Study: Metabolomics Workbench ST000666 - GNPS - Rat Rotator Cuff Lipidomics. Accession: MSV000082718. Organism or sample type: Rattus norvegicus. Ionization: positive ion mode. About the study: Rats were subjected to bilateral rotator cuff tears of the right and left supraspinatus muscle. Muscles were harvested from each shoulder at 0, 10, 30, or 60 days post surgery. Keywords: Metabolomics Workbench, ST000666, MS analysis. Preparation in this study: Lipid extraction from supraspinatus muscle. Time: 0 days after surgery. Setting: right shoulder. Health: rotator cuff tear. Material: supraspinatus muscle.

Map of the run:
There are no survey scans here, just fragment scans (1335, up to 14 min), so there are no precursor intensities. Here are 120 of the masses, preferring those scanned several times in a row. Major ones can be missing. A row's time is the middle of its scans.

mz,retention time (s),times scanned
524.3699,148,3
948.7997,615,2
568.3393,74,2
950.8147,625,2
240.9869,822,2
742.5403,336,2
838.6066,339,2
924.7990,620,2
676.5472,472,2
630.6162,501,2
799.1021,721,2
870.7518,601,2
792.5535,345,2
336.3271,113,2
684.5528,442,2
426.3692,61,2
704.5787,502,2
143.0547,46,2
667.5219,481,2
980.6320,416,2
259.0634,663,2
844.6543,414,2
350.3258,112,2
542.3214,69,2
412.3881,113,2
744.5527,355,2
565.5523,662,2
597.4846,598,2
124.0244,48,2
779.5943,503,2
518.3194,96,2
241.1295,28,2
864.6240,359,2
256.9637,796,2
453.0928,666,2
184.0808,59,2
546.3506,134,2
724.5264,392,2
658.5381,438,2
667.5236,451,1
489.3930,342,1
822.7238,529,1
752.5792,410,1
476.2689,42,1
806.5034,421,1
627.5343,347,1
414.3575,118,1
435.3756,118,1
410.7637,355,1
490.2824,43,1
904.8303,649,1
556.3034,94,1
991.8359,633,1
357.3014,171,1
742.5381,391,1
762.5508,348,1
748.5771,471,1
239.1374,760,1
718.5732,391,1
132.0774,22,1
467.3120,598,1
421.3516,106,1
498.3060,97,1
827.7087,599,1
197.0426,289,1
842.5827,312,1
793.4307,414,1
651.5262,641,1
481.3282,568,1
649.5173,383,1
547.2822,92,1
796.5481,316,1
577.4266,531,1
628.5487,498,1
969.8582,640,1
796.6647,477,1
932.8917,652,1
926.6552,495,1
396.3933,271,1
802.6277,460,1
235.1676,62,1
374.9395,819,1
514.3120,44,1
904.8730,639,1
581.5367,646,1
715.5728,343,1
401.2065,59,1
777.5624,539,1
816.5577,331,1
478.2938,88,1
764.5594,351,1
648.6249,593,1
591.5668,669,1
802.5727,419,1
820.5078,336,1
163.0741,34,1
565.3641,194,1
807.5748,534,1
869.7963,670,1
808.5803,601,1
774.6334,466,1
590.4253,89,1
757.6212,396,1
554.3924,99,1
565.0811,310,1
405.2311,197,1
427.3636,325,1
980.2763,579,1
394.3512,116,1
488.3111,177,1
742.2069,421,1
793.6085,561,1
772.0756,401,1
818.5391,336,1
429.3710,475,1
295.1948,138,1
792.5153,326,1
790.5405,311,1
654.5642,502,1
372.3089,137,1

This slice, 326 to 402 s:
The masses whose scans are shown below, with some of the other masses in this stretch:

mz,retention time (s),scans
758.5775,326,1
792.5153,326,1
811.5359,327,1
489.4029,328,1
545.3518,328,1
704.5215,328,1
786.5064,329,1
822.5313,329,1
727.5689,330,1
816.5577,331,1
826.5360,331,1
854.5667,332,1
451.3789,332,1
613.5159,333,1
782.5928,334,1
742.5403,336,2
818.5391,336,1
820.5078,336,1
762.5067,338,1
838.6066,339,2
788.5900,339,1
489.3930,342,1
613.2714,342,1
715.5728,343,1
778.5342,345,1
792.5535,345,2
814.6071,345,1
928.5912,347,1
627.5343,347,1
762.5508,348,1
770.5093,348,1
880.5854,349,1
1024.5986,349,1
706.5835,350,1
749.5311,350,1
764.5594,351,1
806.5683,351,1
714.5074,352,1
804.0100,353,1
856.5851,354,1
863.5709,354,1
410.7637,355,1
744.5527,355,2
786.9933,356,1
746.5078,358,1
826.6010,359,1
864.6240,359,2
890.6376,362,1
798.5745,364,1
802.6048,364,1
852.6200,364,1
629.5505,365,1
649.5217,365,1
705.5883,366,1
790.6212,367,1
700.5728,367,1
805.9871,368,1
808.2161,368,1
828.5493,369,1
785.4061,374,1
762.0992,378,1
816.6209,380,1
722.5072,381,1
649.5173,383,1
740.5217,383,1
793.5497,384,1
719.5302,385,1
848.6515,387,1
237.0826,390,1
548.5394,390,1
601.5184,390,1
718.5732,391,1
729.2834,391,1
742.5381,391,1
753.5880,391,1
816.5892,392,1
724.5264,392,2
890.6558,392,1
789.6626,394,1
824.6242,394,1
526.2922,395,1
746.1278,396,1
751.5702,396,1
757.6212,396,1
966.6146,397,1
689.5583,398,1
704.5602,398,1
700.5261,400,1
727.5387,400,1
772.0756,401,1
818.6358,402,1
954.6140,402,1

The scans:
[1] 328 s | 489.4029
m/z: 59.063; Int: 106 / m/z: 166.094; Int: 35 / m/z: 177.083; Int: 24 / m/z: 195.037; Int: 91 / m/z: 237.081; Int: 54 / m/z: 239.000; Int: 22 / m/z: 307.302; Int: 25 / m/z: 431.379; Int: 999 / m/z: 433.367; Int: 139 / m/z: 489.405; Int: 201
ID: Candidate ion formulas, none certain: C30H53N2O3+, score 0.09.

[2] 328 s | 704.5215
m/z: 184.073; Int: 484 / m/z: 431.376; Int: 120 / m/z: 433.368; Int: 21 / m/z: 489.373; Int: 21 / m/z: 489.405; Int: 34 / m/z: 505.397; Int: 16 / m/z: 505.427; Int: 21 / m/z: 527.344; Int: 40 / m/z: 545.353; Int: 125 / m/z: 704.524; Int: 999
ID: phosphatidylcholine; PC 30:1; C38H74NO8P; [M+H]+. Only the total of carbons and double bonds is known.
Annotated peaks:
  704.524: C38H75NO8P+ (precursor)
  505.427: C32H57O4+
  489.405: C28H58O4P+
  489.373: C27H54O5P+
  433.368: C28H49O3+
  184.073: C5H15NO4P+

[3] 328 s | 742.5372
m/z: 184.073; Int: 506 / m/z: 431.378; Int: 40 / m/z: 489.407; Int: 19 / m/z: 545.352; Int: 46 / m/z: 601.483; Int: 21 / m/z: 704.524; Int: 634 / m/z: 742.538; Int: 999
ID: Best ion formula, uncertain: C41H77NO8P+. Class: Glycerophospholipids.
Annotated peaks:
  742.538: C41H77NO8P+ (precursor)
  704.524: C38H75NO8P+ (loss of C3H2)
  184.073: C5H15NO4P+

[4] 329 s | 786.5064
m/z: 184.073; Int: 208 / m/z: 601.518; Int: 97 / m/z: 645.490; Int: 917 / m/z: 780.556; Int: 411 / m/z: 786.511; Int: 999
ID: Best ion formula, uncertain: C45H73NO8P+. This scan alone may not settle the call.
Annotated peaks:
  786.511: C45H73NO8P+ (precursor)
  645.490: C43H65O4+ (loss of C2H8NO4P)
  601.518: C39H69O4+ (loss of C6H4NO4P)
  184.073: C5H15NO4P+

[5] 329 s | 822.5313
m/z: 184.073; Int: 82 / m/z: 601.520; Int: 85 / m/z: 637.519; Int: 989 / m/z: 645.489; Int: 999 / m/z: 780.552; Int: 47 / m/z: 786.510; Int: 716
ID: Likely formula C45H76NO10P ([M+H]+, ion C45H77NO10P+). This scan alone may not settle the call.
Annotated peaks:
  786.510: C45H73NO8P+ (loss of 2 H2O)
  601.520: C39H69O4+
  184.073: C5H15NO4P+

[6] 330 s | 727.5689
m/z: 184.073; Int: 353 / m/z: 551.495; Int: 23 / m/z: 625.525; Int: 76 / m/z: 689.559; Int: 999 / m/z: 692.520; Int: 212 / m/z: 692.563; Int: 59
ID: A weak lead: SM 36:3;O2, C41H79N2O6P, [M+H]+.
Annotated peaks:
  689.559: C38H78N2O6P+ (loss of C3H2)
  184.073: C5H15NO4P+

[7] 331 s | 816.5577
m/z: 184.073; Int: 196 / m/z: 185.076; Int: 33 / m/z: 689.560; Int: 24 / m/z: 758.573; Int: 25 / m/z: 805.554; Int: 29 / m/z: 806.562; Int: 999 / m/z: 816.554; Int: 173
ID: Best ion formula, uncertain: C47H79NO8P+. This scan alone may not settle the call. Much of the strong signal is not assigned to this ion.

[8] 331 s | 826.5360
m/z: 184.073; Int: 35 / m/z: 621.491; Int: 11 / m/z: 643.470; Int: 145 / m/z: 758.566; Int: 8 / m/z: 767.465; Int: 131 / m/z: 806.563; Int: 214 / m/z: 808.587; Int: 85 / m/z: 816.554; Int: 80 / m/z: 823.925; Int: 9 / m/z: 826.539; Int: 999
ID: Ion formula C46H78NNaO8P+; adduct and structure open.

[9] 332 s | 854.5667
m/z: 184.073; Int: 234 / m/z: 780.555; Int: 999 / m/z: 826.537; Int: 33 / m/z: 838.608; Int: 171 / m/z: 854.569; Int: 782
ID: Best ion formula, uncertain: C50H81NO8P+. This scan alone may not settle the call.

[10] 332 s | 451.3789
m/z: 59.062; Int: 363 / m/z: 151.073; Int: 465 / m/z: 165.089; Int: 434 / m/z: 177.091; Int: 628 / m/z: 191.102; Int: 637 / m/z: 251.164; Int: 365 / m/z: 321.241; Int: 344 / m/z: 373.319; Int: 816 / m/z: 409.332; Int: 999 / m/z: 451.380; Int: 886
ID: Precursor loses C3H6 to 409.332.

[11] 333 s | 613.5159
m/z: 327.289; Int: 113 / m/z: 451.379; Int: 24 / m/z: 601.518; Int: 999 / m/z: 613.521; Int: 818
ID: Candidate ion formulas, none certain: C40H69O4+, score 0.38; C35H69N2O6+, score 0.17.

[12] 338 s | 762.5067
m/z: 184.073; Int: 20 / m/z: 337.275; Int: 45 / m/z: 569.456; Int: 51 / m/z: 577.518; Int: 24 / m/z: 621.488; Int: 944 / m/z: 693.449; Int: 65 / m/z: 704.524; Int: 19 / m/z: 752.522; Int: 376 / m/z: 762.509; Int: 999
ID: [M+H]+ of PE 38:7, C43H72NO8P (rule-based lipid annotation). Only the total of carbons and double bonds is known.
Annotated peaks:
  762.509: C43H73NO8P+ (precursor)
  693.449: C39H66O8P+ (loss of C4H7N)
  621.488: C41H65O4+ (loss of C2H8NO4P)
  337.275: C21H37O3+

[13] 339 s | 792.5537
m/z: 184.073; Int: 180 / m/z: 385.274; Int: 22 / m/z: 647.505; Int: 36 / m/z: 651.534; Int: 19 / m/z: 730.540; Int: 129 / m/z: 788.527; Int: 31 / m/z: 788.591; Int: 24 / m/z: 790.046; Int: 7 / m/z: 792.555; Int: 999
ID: Best ion formula, uncertain: C45H79NO8P+. Class: Glycerophospholipids.
Annotated peaks:
  792.555: C45H79NO8P+ (precursor)
  184.073: C5H15NO4P+

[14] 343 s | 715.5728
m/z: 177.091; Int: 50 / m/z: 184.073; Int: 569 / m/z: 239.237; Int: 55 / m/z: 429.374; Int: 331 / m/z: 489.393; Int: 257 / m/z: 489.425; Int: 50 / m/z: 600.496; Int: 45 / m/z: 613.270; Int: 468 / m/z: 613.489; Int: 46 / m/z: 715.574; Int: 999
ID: sphingomyelin; SM 35:2;O2; C40H79N2O6P; [M+H]+. Only the total of carbons and double bonds is known.
Annotated peaks:
  715.574: C40H80N2O6P+ (precursor)
  239.237: C16H31O+
  184.073: C5H15NO4P+
  177.091: C11H13O2+

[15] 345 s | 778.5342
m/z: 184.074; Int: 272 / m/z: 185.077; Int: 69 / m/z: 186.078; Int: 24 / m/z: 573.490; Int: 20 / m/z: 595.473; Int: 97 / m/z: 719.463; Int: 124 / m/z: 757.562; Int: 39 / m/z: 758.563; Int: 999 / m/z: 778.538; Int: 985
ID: Best ion formula, uncertain: C44H77NO8P+.

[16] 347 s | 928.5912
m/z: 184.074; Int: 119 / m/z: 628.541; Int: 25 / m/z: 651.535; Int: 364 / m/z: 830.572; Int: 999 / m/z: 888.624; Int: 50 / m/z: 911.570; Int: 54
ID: Best ion formula, uncertain: C49H87NO13P+. This scan alone may not settle the call.
Annotated peaks:
  911.570: C49H84O13P+ (loss of NH3)
  184.074: C5H15NO4P+

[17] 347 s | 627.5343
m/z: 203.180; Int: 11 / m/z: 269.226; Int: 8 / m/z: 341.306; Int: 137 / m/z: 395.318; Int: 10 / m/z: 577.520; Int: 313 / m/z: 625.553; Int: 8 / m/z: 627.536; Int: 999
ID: Likely formula C41H72O5 ([M+H-H2O]+, ion C41H71O4+).
Annotated peaks:
  627.536: C41H71O4+ (precursor)
  577.520: C37H69O4+ (loss of C4H2)
  341.306: C21H41O3+

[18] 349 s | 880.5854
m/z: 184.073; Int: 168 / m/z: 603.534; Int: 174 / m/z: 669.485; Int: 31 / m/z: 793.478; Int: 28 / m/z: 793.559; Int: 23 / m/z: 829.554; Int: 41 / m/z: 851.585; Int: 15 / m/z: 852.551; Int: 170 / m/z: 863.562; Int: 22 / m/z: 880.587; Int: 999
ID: Best ion formula, uncertain: C45H87NO13P+. This scan alone may not settle the call.
Annotated peaks:
  880.587: C45H87NO13P+ (precursor)
  863.562: C45H84O13P+ (loss of NH3)
  793.559: C42H82O11P+ (loss of C3H5NO2)
  669.485: C38H70O7P+
  603.534: C39H71O4+
  184.073: C5H15NO4P+

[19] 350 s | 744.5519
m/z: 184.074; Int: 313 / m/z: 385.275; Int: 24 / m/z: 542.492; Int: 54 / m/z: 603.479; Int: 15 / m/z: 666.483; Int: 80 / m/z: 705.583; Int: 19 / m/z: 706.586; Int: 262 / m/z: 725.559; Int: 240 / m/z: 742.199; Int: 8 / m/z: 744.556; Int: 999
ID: Ion formula C41H79NO8P+; adduct and structure open.

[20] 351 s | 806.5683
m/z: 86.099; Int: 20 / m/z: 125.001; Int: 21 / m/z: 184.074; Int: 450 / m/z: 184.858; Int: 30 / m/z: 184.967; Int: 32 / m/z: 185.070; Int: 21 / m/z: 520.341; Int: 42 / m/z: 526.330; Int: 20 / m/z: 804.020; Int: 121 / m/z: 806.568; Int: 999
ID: Fragments are those of a phosphatidylcholine. Mass fits PC 38:6, C46H80NO8P, as [M+H]+. Sum composition; the individual chains are not resolved.
Annotated peaks:
  806.568: C46H81NO8P+ (precursor)
  526.330: C28H49NO6P+
  520.341: C26H51NO7P+
  184.074: C5H15NO4P+

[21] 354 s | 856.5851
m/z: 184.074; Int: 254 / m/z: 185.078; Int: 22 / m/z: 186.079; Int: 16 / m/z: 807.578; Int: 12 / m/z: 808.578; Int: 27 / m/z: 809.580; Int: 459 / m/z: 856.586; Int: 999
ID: Fragments are those of a phosphatidylcholine. Mass fits PC 42:9, C50H82NO8P, as [M+H]+. Only the total of carbons and double bonds is known.
Annotated peaks:
  856.586: C50H83NO8P+ (precursor)
  184.074: C5H15NO4P+

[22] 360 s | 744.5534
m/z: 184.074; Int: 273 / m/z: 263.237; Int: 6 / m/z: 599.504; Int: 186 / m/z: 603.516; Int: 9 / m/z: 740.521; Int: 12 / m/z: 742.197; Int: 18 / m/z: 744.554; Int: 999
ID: Best ion formula, uncertain: C41H79NO8P+. Class: Glycerophospholipids.
Annotated peaks:
  744.554: C41H79NO8P+ (precursor)
  599.504: C39H67O4+
  184.074: C5H15NO4P+

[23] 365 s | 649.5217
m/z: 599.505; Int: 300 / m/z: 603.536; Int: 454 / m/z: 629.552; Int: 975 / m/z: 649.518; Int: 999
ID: Reads as inorganic or metal-containing ion.

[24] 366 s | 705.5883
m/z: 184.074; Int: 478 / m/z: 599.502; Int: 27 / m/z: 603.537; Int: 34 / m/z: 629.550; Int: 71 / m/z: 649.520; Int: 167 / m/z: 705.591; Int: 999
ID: SM 34:0;O2, C39H81N2O6P, [M+H]+; sphingomyelin by its class-specific fragments. Sum composition; the individual chains are not resolved.
Annotated peaks:
  705.591: C39H82N2O6P+ (precursor)
  184.074: C5H15NO4P+

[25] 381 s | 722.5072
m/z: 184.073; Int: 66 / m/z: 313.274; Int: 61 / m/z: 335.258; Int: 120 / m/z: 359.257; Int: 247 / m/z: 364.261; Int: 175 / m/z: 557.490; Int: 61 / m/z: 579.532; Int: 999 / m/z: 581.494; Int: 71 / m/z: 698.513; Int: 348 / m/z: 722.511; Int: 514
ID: Ion formula C41H73NO7P+; adduct and structure open. Class: Glycerophospholipids.
Annotated peaks:
  722.511: C41H73NO7P+ (precursor)
  581.494: C39H65O3+ (loss of C2H8NO4P)
  579.532: C37H71O4+ (loss of C4H2NO3P)
  557.490: C37H65O3+ (loss of C4H8NO4P)
  364.261: C18H39NO4P+
  359.257: C23H35O3+
  335.258: C21H35O3+
  313.274: C19H37O3+
  184.073: C5H15NO4P+

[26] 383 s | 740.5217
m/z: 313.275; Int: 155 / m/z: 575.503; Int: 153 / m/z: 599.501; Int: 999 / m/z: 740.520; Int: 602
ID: [M+H]+ of PE 36:4, C41H74NO8P (rule-based lipid annotation).
Annotated peaks:
  740.520: C41H75NO8P+ (precursor)
  599.501: C39H67O4+ (loss of C2H8NO4P)
  575.503: C37H67O4+ (loss of C4H8NO4P)
  313.275: C19H37O3+

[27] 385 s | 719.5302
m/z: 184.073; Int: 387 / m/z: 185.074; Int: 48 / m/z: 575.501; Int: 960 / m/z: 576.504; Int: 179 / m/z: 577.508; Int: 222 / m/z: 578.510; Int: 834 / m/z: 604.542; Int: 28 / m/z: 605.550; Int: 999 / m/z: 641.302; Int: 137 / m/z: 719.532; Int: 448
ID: Candidate ion formulas, none certain: C38H76N2O8P+, score 0.16.

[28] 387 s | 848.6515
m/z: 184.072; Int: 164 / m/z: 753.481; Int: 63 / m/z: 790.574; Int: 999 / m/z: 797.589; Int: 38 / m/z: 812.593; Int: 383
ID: Best ion formula, uncertain: C50H91NO7P+.
Annotated peaks:
  790.574: C46H81NO7P+ (loss of C4H10)
  184.072: C5H15NO4P+

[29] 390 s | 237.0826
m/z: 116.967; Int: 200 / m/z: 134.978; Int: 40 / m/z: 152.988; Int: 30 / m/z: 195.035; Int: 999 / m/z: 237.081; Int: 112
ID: Reads as inorganic or metal-containing ion.

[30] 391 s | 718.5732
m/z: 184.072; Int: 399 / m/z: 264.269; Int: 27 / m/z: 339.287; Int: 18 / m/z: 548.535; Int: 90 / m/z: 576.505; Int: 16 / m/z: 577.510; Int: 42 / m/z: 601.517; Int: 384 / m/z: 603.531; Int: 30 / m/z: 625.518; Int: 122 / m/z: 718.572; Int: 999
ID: [M+H]+ of PC O-32:1, C40H80NO7P (rule-based lipid annotation).
Annotated peaks:
  718.572: C40H81NO7P+ (precursor)
  625.518: C34H74O7P+ (loss of C6H7N)
  601.517: C39H69O4+
  264.269: C18H34N+
  184.072: C5H15NO4P+

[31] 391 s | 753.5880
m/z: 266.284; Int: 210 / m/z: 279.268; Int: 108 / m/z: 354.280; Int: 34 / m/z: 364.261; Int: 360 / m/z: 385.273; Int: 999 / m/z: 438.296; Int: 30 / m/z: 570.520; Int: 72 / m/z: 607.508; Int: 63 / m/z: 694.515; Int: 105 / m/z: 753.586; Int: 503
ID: A weak lead: SM 36:1;O2, C41H83N2O6P, [M+Na]+.
Annotated peaks:
  753.586: C41H83N2NaO6P+ (precursor)
  694.515: C38H74NNaO6P+ (loss of C3H9N)
  279.268: C19H35O+
  266.284: C18H36N+

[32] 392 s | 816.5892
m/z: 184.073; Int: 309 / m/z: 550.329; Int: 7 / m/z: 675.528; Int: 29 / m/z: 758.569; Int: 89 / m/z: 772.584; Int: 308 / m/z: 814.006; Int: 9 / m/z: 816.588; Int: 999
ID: ether phosphatidylcholine; PC O-40:8; C48H82NO7P; [M+H]+.
Annotated peaks:
  816.588: C48H83NO7P+ (precursor)
  184.073: C5H15NO4P+

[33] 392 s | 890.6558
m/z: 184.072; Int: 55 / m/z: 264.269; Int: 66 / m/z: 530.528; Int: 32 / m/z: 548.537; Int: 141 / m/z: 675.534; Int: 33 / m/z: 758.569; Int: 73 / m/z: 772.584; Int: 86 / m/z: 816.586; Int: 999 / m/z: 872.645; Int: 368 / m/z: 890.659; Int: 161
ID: Probably Hex2Cer 36:1;O2, C48H91NO13, as [M+H]+.
Annotated peaks:
  890.659: C48H92NO13+ (precursor)
  872.645: C48H90NO12+ (loss of H2O)
  816.586: C44H82NO12+ (loss of C4H10O)
  264.269: C18H34N+

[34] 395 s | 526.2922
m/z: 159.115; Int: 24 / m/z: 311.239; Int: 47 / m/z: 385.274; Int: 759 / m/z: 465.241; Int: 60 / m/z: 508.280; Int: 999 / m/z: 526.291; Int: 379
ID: Level 3: LPE 22:6 | C27H44NO7P | [M+H]+. The chain is known only by its carbons and double bonds.
Annotated peaks:
  526.291: C27H45NO7P+ (precursor)
  508.280: C27H43NO6P+ (loss of H2O)
  465.241: C25H38O6P+ (loss of C2H7NO)
  385.274: C25H37O3+ (loss of C2H8NO4P)

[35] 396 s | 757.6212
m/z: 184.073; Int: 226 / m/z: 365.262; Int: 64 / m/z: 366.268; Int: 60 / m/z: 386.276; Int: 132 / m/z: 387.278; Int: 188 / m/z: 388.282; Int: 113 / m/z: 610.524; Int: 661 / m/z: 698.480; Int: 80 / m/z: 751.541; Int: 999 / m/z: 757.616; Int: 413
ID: Best ion formula, uncertain: C43H86N2O6P+. This scan alone may not settle the call.

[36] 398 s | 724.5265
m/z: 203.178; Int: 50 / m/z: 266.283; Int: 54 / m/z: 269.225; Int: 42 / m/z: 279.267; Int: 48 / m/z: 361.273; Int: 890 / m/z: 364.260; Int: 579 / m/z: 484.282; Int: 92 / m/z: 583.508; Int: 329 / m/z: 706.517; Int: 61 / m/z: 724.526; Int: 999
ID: A weak lead: PE O-36:5, C41H74NO7P, [M+H]+.
Annotated peaks:
  724.526: C41H75NO7P+ (precursor)
  706.517: C41H73NO6P+ (loss of H2O)
  583.508: C39H67O3+ (loss of C2H8NO4P)
  484.282: C25H43NO6P+
  364.260: C18H39NO4P+
  361.273: C23H37O3+
  279.267: C19H35O+
  269.225: C20H29+
  266.283: C18H36N+

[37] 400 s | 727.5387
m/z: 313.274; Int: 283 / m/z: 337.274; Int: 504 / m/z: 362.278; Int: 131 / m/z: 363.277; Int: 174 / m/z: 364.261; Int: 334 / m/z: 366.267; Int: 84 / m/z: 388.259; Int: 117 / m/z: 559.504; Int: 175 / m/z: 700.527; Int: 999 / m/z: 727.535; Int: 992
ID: Candidate ion formulas, none certain: C40H76N2O7P+, score 0.19.

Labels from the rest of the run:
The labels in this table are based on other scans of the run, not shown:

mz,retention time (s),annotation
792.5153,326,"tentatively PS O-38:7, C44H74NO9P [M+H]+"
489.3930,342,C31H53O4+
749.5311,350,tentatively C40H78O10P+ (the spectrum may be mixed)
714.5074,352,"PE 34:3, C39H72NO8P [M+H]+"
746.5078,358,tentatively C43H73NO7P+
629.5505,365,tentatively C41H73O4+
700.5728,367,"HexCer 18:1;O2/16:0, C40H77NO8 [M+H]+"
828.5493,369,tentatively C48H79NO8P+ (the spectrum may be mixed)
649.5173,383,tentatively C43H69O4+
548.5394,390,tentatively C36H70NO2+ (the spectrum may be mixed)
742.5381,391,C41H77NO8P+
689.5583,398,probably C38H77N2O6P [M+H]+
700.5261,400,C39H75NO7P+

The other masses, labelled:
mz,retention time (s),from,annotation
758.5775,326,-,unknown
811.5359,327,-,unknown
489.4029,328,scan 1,unknown
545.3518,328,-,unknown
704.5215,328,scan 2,"PC 30:1, C38H74NO8P [M+H]+"
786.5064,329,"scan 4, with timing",probably [M+H-2H2O]+ of the molecule that gives 822.5313 (C45H76NO10P)
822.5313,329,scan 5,probably C45H76NO10P [M+H]+
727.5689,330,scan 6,"tentatively SM 36:3;O2, C41H79N2O6P [M+H]+"
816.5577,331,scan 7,tentatively C47H79NO8P+ (the spectrum may be mixed)
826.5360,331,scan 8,probably C46H78NNaO8P+
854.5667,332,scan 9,tentatively C50H81NO8P+
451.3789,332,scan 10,unknown
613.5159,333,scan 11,unknown
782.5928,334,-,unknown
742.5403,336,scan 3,tentatively C41H77NO8P+
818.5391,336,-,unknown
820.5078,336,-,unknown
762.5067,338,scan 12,"PE 38:7, C43H72NO8P [M+H]+"
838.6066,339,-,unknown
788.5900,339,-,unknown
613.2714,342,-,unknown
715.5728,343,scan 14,"SM 35:2;O2, C40H79N2O6P [M+H]+"
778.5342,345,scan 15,tentatively C44H77NO8P+
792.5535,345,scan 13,tentatively C45H79NO8P+
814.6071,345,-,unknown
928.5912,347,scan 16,tentatively C49H87NO13P+
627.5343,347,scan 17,probably C41H72O5 [M+H-H2O]+
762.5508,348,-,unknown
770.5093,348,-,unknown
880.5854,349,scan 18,tentatively C45H87NO13P+
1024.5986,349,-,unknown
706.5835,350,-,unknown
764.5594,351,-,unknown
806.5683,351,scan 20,"PC 38:6, C46H80NO8P [M+H]+"
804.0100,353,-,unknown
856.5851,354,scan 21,"PC 42:9, C50H82NO8P [M+H]+"
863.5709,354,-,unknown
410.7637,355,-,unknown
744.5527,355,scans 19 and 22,probably C41H79NO8P+
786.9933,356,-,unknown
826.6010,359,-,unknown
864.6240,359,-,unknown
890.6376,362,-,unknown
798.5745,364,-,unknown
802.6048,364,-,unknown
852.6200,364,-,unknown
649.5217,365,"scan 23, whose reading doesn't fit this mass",unknown
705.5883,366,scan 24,"SM 34:0;O2, C39H81N2O6P [M+H]+"
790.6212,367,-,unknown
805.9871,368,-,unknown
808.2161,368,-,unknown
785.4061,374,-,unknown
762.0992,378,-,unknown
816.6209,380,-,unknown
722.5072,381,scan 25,C41H73NO7P+
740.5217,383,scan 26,"PE 36:4, C41H74NO8P [M+H]+"
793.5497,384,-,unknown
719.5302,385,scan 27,unknown
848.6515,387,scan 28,tentatively C50H91NO7P+
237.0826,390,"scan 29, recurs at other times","probably an inorganic or metal-containing ion (perhaps background, or a peak's tail)"
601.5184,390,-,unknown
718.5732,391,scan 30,"PC O-32:1, C40H80NO7P [M+H]+"
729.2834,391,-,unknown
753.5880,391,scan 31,"tentatively SM 36:1;O2, C41H83N2O6P [M+Na]+"
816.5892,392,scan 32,"PC O-40:8, C48H82NO7P [M+H]+"
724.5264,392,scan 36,"tentatively PE O-36:5, C41H74NO7P [M+H]+"
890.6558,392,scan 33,"likely Hex2Cer 36:1;O2, C48H91NO13 [M+H]+"
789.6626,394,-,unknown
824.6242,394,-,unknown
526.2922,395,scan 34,"LPE 22:6, C27H44NO7P [M+H]+"
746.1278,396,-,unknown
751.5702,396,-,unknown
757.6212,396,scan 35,tentatively C43H86N2O6P+
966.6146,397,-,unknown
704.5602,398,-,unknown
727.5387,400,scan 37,unknown
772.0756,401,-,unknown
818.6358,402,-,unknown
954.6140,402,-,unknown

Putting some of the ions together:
- At 329 s, 2 masses probably come from one molecule, C45H76NO10P: 822.5313 [M+H]+ and 786.5064 [M+H-2H2O]+.